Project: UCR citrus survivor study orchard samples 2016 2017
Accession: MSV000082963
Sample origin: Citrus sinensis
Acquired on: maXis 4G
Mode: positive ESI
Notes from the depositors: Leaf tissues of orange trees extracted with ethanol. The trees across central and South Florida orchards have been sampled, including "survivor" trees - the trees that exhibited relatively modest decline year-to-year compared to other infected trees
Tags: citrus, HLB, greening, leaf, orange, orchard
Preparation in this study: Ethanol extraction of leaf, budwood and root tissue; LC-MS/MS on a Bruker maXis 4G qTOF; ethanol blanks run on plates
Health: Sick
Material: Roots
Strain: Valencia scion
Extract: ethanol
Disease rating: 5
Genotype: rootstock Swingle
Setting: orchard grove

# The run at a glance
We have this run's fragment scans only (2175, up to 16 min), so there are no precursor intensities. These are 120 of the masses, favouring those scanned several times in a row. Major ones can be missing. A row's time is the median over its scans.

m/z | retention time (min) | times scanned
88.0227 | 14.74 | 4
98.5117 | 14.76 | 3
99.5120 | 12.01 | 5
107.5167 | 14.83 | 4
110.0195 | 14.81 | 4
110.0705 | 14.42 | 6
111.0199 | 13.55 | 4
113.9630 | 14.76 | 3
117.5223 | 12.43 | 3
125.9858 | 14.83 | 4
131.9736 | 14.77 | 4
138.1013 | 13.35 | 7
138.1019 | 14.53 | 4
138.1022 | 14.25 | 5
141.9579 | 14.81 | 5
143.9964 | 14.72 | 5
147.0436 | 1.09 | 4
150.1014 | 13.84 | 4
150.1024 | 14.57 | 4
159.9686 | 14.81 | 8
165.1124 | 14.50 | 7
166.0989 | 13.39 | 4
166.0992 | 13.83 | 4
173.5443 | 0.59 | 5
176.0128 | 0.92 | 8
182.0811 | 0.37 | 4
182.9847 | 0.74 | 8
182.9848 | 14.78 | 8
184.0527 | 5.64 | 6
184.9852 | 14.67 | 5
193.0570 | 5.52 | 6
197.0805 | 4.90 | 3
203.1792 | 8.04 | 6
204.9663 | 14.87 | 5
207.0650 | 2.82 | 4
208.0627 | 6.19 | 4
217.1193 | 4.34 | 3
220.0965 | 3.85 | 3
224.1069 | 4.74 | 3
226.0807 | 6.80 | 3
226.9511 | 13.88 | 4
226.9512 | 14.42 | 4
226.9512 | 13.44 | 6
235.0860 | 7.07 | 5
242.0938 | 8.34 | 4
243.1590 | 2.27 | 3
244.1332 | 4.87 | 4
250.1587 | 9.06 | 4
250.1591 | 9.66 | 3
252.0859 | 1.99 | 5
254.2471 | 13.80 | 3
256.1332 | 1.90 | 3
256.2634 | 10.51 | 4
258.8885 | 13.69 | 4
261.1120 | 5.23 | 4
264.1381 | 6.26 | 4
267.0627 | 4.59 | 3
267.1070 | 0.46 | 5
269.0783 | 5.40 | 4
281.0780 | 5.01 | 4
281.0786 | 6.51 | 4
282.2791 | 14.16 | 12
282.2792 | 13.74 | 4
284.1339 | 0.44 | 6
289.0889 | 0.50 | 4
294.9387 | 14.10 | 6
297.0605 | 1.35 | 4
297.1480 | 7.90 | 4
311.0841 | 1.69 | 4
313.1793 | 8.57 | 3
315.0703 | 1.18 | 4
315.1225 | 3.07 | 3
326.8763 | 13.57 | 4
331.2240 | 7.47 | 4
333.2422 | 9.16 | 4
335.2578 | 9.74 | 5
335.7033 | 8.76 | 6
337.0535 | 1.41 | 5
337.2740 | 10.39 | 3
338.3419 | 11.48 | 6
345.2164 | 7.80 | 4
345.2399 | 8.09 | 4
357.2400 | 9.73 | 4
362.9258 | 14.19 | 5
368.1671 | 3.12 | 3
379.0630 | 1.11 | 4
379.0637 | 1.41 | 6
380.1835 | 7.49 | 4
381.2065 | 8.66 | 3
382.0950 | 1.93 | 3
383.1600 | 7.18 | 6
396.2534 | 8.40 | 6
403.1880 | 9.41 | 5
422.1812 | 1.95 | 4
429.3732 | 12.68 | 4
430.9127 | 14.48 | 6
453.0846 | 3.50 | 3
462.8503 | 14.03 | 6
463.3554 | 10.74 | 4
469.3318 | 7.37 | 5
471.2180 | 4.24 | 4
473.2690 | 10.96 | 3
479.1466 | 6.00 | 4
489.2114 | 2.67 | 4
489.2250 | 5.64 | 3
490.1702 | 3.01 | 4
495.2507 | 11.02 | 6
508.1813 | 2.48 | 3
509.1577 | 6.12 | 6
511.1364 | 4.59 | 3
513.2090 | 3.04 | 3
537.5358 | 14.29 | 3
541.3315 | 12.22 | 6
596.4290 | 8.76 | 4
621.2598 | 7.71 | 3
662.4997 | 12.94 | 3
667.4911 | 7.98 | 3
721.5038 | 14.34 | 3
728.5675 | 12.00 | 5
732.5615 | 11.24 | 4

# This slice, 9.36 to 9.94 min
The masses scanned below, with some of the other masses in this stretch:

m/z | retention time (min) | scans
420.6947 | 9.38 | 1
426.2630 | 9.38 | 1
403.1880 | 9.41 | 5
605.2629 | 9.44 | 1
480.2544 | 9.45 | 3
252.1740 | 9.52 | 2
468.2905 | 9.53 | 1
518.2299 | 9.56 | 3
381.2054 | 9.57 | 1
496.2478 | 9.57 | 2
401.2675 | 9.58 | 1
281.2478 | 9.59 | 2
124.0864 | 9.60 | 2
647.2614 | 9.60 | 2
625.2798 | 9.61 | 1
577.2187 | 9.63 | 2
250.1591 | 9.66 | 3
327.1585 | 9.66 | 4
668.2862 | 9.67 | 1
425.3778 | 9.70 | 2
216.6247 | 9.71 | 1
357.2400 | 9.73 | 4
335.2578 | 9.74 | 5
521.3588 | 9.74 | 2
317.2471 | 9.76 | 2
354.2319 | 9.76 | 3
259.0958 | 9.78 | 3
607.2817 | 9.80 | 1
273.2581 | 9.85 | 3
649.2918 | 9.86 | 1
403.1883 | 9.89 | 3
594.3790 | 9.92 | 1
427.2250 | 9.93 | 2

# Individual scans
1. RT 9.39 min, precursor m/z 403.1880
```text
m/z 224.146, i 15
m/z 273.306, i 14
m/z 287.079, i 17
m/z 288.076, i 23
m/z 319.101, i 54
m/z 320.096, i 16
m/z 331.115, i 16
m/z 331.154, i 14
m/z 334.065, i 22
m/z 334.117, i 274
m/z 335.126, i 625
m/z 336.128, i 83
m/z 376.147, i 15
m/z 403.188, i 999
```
Likely formula C24H28O4 ([M+Na]+, ion C24H28NaO4+). Another ion of the same compound would help confirm this. Estimated probability 0.81.
Assigned peaks:
  m/z 335.126 C19H20NaO4+ (loss of C5H8)
  m/z 403.188 C24H28NaO4+ (precursor)

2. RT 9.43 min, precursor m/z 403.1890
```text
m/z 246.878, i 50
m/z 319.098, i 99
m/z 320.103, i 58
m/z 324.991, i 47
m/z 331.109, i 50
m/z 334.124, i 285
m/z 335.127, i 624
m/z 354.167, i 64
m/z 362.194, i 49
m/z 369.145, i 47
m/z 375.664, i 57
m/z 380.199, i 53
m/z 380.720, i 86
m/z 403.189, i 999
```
Composition C24H28NaO4+; not identified further. A better scan would help confirm this.

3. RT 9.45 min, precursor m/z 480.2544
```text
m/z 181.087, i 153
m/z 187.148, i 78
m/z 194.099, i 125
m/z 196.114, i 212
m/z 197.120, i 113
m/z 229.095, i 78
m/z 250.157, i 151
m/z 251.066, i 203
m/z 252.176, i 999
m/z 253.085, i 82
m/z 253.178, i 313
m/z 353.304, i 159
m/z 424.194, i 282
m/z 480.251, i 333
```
Ion formula probably C32H34NO3+. Estimated probability 0.65.
Assigned peaks:
  m/z 181.087 C10H13O3+
  m/z 187.148 C14H19+
  m/z 250.157 C18H20N+
  m/z 252.176 C18H22N+
  m/z 253.085 C16H13O3+
  m/z 424.194 C28H26NO3+ (loss of C4H8)
  m/z 480.251 C32H34NO3+ (precursor)

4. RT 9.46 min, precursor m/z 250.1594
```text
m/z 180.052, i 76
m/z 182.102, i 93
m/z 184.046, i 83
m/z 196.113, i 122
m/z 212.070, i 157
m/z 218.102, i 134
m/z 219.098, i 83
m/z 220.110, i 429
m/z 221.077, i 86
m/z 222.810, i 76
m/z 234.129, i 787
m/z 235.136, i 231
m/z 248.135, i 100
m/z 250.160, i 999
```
Likely formula C18H19N ([M+H]+, ion C18H20N+). Estimated probability 0.80.
Assigned peaks:
  m/z 196.113 C14H14N+ (loss of C4H6)
  m/z 220.110 C16H14N+ (loss of C2H6)
  m/z 234.129 C17H16N+ (loss of CH4)
  m/z 250.160 C18H20N+ (precursor)

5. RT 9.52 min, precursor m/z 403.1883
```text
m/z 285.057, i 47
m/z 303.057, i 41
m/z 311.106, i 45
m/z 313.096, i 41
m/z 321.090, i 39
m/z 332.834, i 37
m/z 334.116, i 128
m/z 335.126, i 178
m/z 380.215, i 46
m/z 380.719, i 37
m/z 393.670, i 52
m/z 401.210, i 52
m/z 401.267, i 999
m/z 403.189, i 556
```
Ion formula probably C24H28NaO4+. A better scan would help confirm this.

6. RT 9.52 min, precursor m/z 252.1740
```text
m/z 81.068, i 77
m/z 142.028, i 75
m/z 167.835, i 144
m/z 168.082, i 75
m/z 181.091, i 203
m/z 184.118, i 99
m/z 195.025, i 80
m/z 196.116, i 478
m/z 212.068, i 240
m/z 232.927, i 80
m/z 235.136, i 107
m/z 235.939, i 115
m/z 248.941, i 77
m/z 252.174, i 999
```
Ion formula probably C18H22N+. A better scan would help confirm this.

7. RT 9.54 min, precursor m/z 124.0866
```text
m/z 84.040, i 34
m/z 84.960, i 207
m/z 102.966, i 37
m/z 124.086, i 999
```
Composition C6H10N3+; not identified further. A better scan would help confirm this.

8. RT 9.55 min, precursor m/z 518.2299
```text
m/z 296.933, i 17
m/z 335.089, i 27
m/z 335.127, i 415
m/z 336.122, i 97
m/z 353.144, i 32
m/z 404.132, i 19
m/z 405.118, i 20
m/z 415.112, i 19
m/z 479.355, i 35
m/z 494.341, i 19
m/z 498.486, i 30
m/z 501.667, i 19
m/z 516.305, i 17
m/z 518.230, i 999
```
Ion formula probably C32H33NNaO4+. Another ion of the same compound would help confirm this. Estimated probability 0.75.

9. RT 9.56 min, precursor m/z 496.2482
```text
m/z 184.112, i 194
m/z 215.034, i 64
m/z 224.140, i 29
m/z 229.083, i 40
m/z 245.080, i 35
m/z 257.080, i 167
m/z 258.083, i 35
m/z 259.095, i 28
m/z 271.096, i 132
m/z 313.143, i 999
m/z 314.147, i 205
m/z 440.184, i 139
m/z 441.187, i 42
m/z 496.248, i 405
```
Ion formula probably C32H34NO4+. Estimated probability 0.77.
Assigned peaks:
  m/z 184.112 C13H14N+
  m/z 215.034 C12H7O4+
  m/z 257.080 C15H13O4+
  m/z 271.096 C16H15O4+
  m/z 313.143 C19H21O4+
  m/z 440.184 C28H26NO4+ (loss of C4H8)
  m/z 496.248 C32H34NO4+ (precursor)

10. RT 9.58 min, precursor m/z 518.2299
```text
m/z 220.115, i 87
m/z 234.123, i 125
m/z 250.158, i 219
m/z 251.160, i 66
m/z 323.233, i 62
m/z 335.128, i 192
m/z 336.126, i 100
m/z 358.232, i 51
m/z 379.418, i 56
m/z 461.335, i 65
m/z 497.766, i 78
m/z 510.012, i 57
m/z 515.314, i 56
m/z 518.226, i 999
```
Ion formula probably C32H33NNaO4+. Another ion of the same compound would help confirm this.

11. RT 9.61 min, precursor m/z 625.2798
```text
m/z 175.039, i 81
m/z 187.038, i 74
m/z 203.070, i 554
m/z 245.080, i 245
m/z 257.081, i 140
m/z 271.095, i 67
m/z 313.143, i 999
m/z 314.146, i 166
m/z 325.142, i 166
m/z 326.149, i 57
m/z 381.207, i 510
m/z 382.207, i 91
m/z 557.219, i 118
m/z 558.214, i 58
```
Composition C38H41O8+; not identified further. Estimated probability 1.00.
Assigned peaks:
  m/z 175.039 C10H7O3+
  m/z 187.038 C11H7O3+
  m/z 203.070 C12H11O3+
  m/z 245.080 C14H13O4+
  m/z 257.081 C15H13O4+
  m/z 271.095 C16H15O4+
  m/z 313.143 C19H21O4+
  m/z 325.142 C20H21O4+
  m/z 381.207 C24H29O4+
  m/z 557.219 C33H33O8+ (loss of C5H8)

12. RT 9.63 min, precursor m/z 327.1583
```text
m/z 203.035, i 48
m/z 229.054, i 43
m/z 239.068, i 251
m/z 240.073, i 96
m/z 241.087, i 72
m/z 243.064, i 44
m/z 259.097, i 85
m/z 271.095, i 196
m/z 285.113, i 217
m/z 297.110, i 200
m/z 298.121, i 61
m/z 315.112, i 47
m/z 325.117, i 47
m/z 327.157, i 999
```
Likely formula C20H22O4 ([M+H]+, ion C20H23O4+). Estimated probability 0.77.
Assigned peaks:
  m/z 203.035 C11H7O4+
  m/z 239.068 C15H11O3+ (loss of C5H12O)
  m/z 241.087 C15H13O3+ (loss of C5H10O)
  m/z 243.064 C14H11O4+ (loss of C6H12)
  m/z 259.097 C15H15O4+ (loss of C5H8)
  m/z 271.095 C16H15O4+ (loss of C4H8)
  m/z 285.113 C17H17O4+ (loss of C3H6)
  m/z 297.110 C18H17O4+ (loss of C2H6)
  m/z 327.157 C20H23O4+ (precursor)
Structure candidates for C20H22O4 [M+H]+, most likely first:
  Dentatin, C=CC(C)(C)c1c2c(c(OC)c3ccc(=O)oc13)C=CC(C)(C)O2 (0.23)
  C=CC(C)(C)c1c(OC)c2c(c3ccc(=O)oc13)OC(C)(C)C=C2 (0.07)
  C=CCc1cc(O)c(O)c(-c2cc(CC=C)cc(OC)c2OC)c1 (0.04)
  something else (0.66)

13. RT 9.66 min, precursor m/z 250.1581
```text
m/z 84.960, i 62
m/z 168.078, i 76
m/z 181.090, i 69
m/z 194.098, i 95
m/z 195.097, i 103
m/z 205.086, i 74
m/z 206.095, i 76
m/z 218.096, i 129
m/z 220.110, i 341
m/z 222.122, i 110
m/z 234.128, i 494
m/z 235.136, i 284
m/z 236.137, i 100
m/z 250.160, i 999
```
Composition C18H20N+; not identified further. Estimated probability 0.93.
Assigned peaks:
  m/z 206.095 C15H12N+ (loss of C3H8)
  m/z 220.110 C16H14N+ (loss of C2H6)
  m/z 234.128 C17H16N+ (loss of CH4)
  m/z 250.160 C18H20N+ (precursor)

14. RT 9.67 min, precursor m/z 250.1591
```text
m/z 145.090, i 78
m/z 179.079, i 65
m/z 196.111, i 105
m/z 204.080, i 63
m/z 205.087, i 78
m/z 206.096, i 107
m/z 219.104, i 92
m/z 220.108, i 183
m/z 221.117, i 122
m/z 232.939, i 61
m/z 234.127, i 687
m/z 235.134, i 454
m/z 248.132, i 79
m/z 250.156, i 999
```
Likely formula C18H19N ([M+H]+, ion C18H20N+). Estimated probability 0.71.
Assigned peaks:
  m/z 196.111 C14H14N+ (loss of C4H6)
  m/z 206.096 C15H12N+ (loss of C3H8)
  m/z 234.127 C17H16N+ (loss of CH4)
  m/z 250.156 C18H20N+ (precursor)
Structure candidates for C18H19N [M+H]+, most likely first:
  3-ethyl-2-propylbenzo[h]quinoline, CCCc1nc2c(ccc3ccccc32)cc1CC (0.04)
  2,2,4-trimethyl-6-phenyl-1H-quinoline, CC1=CC(C)(C)Nc2ccc(-c3ccccc3)cc21 (0.04)
  1-methyl-5-[(E)-1-phenylprop-1-en-2-yl]-2,3-dihydroindole, CC(=Cc1ccccc1)c1ccc2c(c1)CCN2C (0.03)
  something else (0.89)

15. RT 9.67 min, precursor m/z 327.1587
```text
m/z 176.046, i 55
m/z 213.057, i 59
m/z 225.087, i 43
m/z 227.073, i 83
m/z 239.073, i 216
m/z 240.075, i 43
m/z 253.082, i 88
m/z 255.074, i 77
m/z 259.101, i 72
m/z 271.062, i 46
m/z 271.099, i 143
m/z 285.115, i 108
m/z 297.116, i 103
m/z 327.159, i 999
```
Ion formula probably C20H23O4+.

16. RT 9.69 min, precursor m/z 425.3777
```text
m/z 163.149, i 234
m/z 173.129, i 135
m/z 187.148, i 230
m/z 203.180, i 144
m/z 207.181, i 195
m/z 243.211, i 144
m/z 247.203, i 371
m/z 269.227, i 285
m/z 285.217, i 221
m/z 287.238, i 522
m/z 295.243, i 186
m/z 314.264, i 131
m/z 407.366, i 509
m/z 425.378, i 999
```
Composition C30H49O+; not identified further. Estimated probability 0.94.
Assigned peaks:
  m/z 163.149 C12H19+
  m/z 187.148 C14H19+
  m/z 203.180 C15H23+
  m/z 243.211 C18H27+
  m/z 247.203 C17H27O+
  m/z 269.227 C20H29+
  m/z 287.238 C20H31O+
  m/z 295.243 C22H31+
  m/z 407.366 C30H47+ (loss of H2O)
  m/z 425.378 C30H49O+ (precursor)

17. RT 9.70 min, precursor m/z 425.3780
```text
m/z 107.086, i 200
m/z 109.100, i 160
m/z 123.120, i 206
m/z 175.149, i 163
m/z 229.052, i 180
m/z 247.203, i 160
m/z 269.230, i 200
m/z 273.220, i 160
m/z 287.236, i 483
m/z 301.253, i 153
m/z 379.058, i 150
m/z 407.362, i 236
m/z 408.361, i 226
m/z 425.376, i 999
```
Ion formula probably C30H49O+.

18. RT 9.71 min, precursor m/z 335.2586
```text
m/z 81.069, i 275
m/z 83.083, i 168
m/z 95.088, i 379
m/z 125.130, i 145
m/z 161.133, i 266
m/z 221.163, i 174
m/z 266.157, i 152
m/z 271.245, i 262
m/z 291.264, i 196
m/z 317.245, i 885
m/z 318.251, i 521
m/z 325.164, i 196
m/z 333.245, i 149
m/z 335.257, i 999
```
Ion formula probably C21H35O3+.

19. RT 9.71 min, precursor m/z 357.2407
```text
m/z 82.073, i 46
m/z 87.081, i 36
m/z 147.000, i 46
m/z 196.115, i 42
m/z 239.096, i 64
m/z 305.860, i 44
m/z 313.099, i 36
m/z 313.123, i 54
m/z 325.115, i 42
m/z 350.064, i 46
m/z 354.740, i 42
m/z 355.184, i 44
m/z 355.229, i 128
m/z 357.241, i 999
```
Ion formula probably C21H34NaO3+. Another ion of the same compound would help confirm this.

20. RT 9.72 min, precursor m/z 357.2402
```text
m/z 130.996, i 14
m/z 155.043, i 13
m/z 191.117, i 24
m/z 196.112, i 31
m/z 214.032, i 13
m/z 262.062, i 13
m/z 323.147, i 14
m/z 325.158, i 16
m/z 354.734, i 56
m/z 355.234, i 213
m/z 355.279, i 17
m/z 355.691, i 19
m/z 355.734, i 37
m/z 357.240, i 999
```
Composition C21H34NaO3+; not identified further. Another ion of the same compound would help confirm this.

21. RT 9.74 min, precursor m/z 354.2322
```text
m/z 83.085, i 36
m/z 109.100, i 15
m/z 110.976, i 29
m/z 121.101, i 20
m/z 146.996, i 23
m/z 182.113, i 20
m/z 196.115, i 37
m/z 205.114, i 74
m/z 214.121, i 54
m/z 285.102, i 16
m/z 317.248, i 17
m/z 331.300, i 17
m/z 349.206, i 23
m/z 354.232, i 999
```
Low-mass fragments fit 121.101 C9H13+, 83.085 C6H11+.

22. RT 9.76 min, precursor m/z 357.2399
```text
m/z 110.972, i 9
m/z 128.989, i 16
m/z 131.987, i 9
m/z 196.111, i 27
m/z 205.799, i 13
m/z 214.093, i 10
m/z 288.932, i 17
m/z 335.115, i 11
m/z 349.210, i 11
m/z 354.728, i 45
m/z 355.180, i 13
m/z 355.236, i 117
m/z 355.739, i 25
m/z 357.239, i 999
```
Composition C21H34NaO3+; not identified further. Another ion of the same compound would help confirm this.

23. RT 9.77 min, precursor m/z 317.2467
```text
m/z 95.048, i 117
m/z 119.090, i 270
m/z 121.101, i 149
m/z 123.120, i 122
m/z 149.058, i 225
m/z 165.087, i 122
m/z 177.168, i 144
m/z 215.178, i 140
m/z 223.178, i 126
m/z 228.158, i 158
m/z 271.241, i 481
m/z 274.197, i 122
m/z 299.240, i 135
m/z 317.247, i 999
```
Composition C21H33O2+; not identified further.

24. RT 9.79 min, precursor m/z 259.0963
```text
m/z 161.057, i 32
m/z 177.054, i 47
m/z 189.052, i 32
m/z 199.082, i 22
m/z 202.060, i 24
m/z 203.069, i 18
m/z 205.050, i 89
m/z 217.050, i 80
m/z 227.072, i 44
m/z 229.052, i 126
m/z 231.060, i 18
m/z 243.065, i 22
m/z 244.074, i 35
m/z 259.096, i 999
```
Composition C15H15O4+; not identified further. A better scan would help confirm this.

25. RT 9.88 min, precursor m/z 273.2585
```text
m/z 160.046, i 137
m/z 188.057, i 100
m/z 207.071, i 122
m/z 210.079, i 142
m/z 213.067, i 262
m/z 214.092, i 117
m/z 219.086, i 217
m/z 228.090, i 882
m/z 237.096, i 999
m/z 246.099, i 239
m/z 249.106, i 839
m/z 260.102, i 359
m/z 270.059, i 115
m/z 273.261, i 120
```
Composition C20H33+; not identified further. A better scan would help confirm this. Some main peaks are unassigned, so the spectrum may be mixed.

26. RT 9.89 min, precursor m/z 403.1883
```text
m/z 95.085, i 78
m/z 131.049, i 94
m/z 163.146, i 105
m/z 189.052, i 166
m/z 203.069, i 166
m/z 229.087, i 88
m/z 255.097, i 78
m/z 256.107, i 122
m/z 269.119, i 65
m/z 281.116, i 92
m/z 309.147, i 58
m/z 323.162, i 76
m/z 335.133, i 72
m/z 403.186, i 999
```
[M+Na]+ of C24H28O4; a weak lead is Clausarin, C=CC(C)(C)c1cc2c(O)c3c(c(C(C)(C)C=C)c2oc1=O)OC(C)(C)C=C3 or something close to it. Another ion of the same compound would help confirm this. Estimated probability 0.60.
Assigned peaks:
  m/z 95.085 C7H11+
  m/z 131.049 C9H7O+
  m/z 189.052 C9H10NaO3+
  m/z 229.087 C14H13O3+
  m/z 255.097 C14H16NaO3+
  m/z 269.119 C17H17O3+
  m/z 403.186 C24H28NaO4+ (precursor)

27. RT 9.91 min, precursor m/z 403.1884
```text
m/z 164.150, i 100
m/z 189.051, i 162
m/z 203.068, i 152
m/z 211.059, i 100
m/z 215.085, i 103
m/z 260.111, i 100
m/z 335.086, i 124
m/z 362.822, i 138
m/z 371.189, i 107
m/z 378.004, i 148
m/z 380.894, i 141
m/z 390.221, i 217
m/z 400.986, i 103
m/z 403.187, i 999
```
Ion formula probably C24H28NaO4+. Another ion of the same compound would help confirm this.

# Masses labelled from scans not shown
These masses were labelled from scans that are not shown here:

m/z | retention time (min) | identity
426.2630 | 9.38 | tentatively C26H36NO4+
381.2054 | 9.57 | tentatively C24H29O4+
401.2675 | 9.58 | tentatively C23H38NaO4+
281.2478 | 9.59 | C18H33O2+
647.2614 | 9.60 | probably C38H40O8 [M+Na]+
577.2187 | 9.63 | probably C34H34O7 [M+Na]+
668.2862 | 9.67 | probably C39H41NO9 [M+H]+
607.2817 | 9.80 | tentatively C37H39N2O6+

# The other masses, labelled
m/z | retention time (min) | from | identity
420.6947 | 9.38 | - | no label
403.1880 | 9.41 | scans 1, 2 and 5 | probably C24H28O4 [M+Na]+
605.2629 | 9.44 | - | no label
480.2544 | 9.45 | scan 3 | tentatively C32H34NO3+
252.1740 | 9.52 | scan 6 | tentatively C18H22N+
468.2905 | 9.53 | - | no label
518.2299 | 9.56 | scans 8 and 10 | tentatively C32H33NNaO4+
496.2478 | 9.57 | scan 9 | tentatively C32H34NO4+
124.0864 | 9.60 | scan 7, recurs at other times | probably C6H10N3+ (perhaps background, or a peak's tail)
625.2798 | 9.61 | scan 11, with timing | probably [M+H]+ of the molecule that gives 647.2614 (C38H40O8)
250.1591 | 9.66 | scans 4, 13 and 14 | probably C18H19N [M+H]+
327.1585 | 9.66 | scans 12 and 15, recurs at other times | probably C20H22O4 [M+H]+ (perhaps background, or a peak's tail)
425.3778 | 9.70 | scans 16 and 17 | C30H49O+
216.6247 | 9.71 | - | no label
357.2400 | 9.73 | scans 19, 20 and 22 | tentatively C21H34NaO3+
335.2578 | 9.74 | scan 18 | tentatively C21H35O3+
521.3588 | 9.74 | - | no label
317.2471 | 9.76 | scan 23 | probably C21H33O2+
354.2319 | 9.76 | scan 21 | no label
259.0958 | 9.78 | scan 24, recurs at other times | probably C15H15O4+ (perhaps background, or a peak's tail)
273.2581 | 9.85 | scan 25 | probably C20H33+ (the spectrum may be mixed)
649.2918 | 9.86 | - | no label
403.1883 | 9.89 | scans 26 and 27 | tentatively Clausarin or an isomer, C24H28O4 [M+Na]+
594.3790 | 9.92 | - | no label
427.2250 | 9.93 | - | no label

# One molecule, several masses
- At 9.60 min, 2 masses probably come from one molecule, C38H40O8: 647.2614 [M+Na]+ and 625.2798 [M+H]+.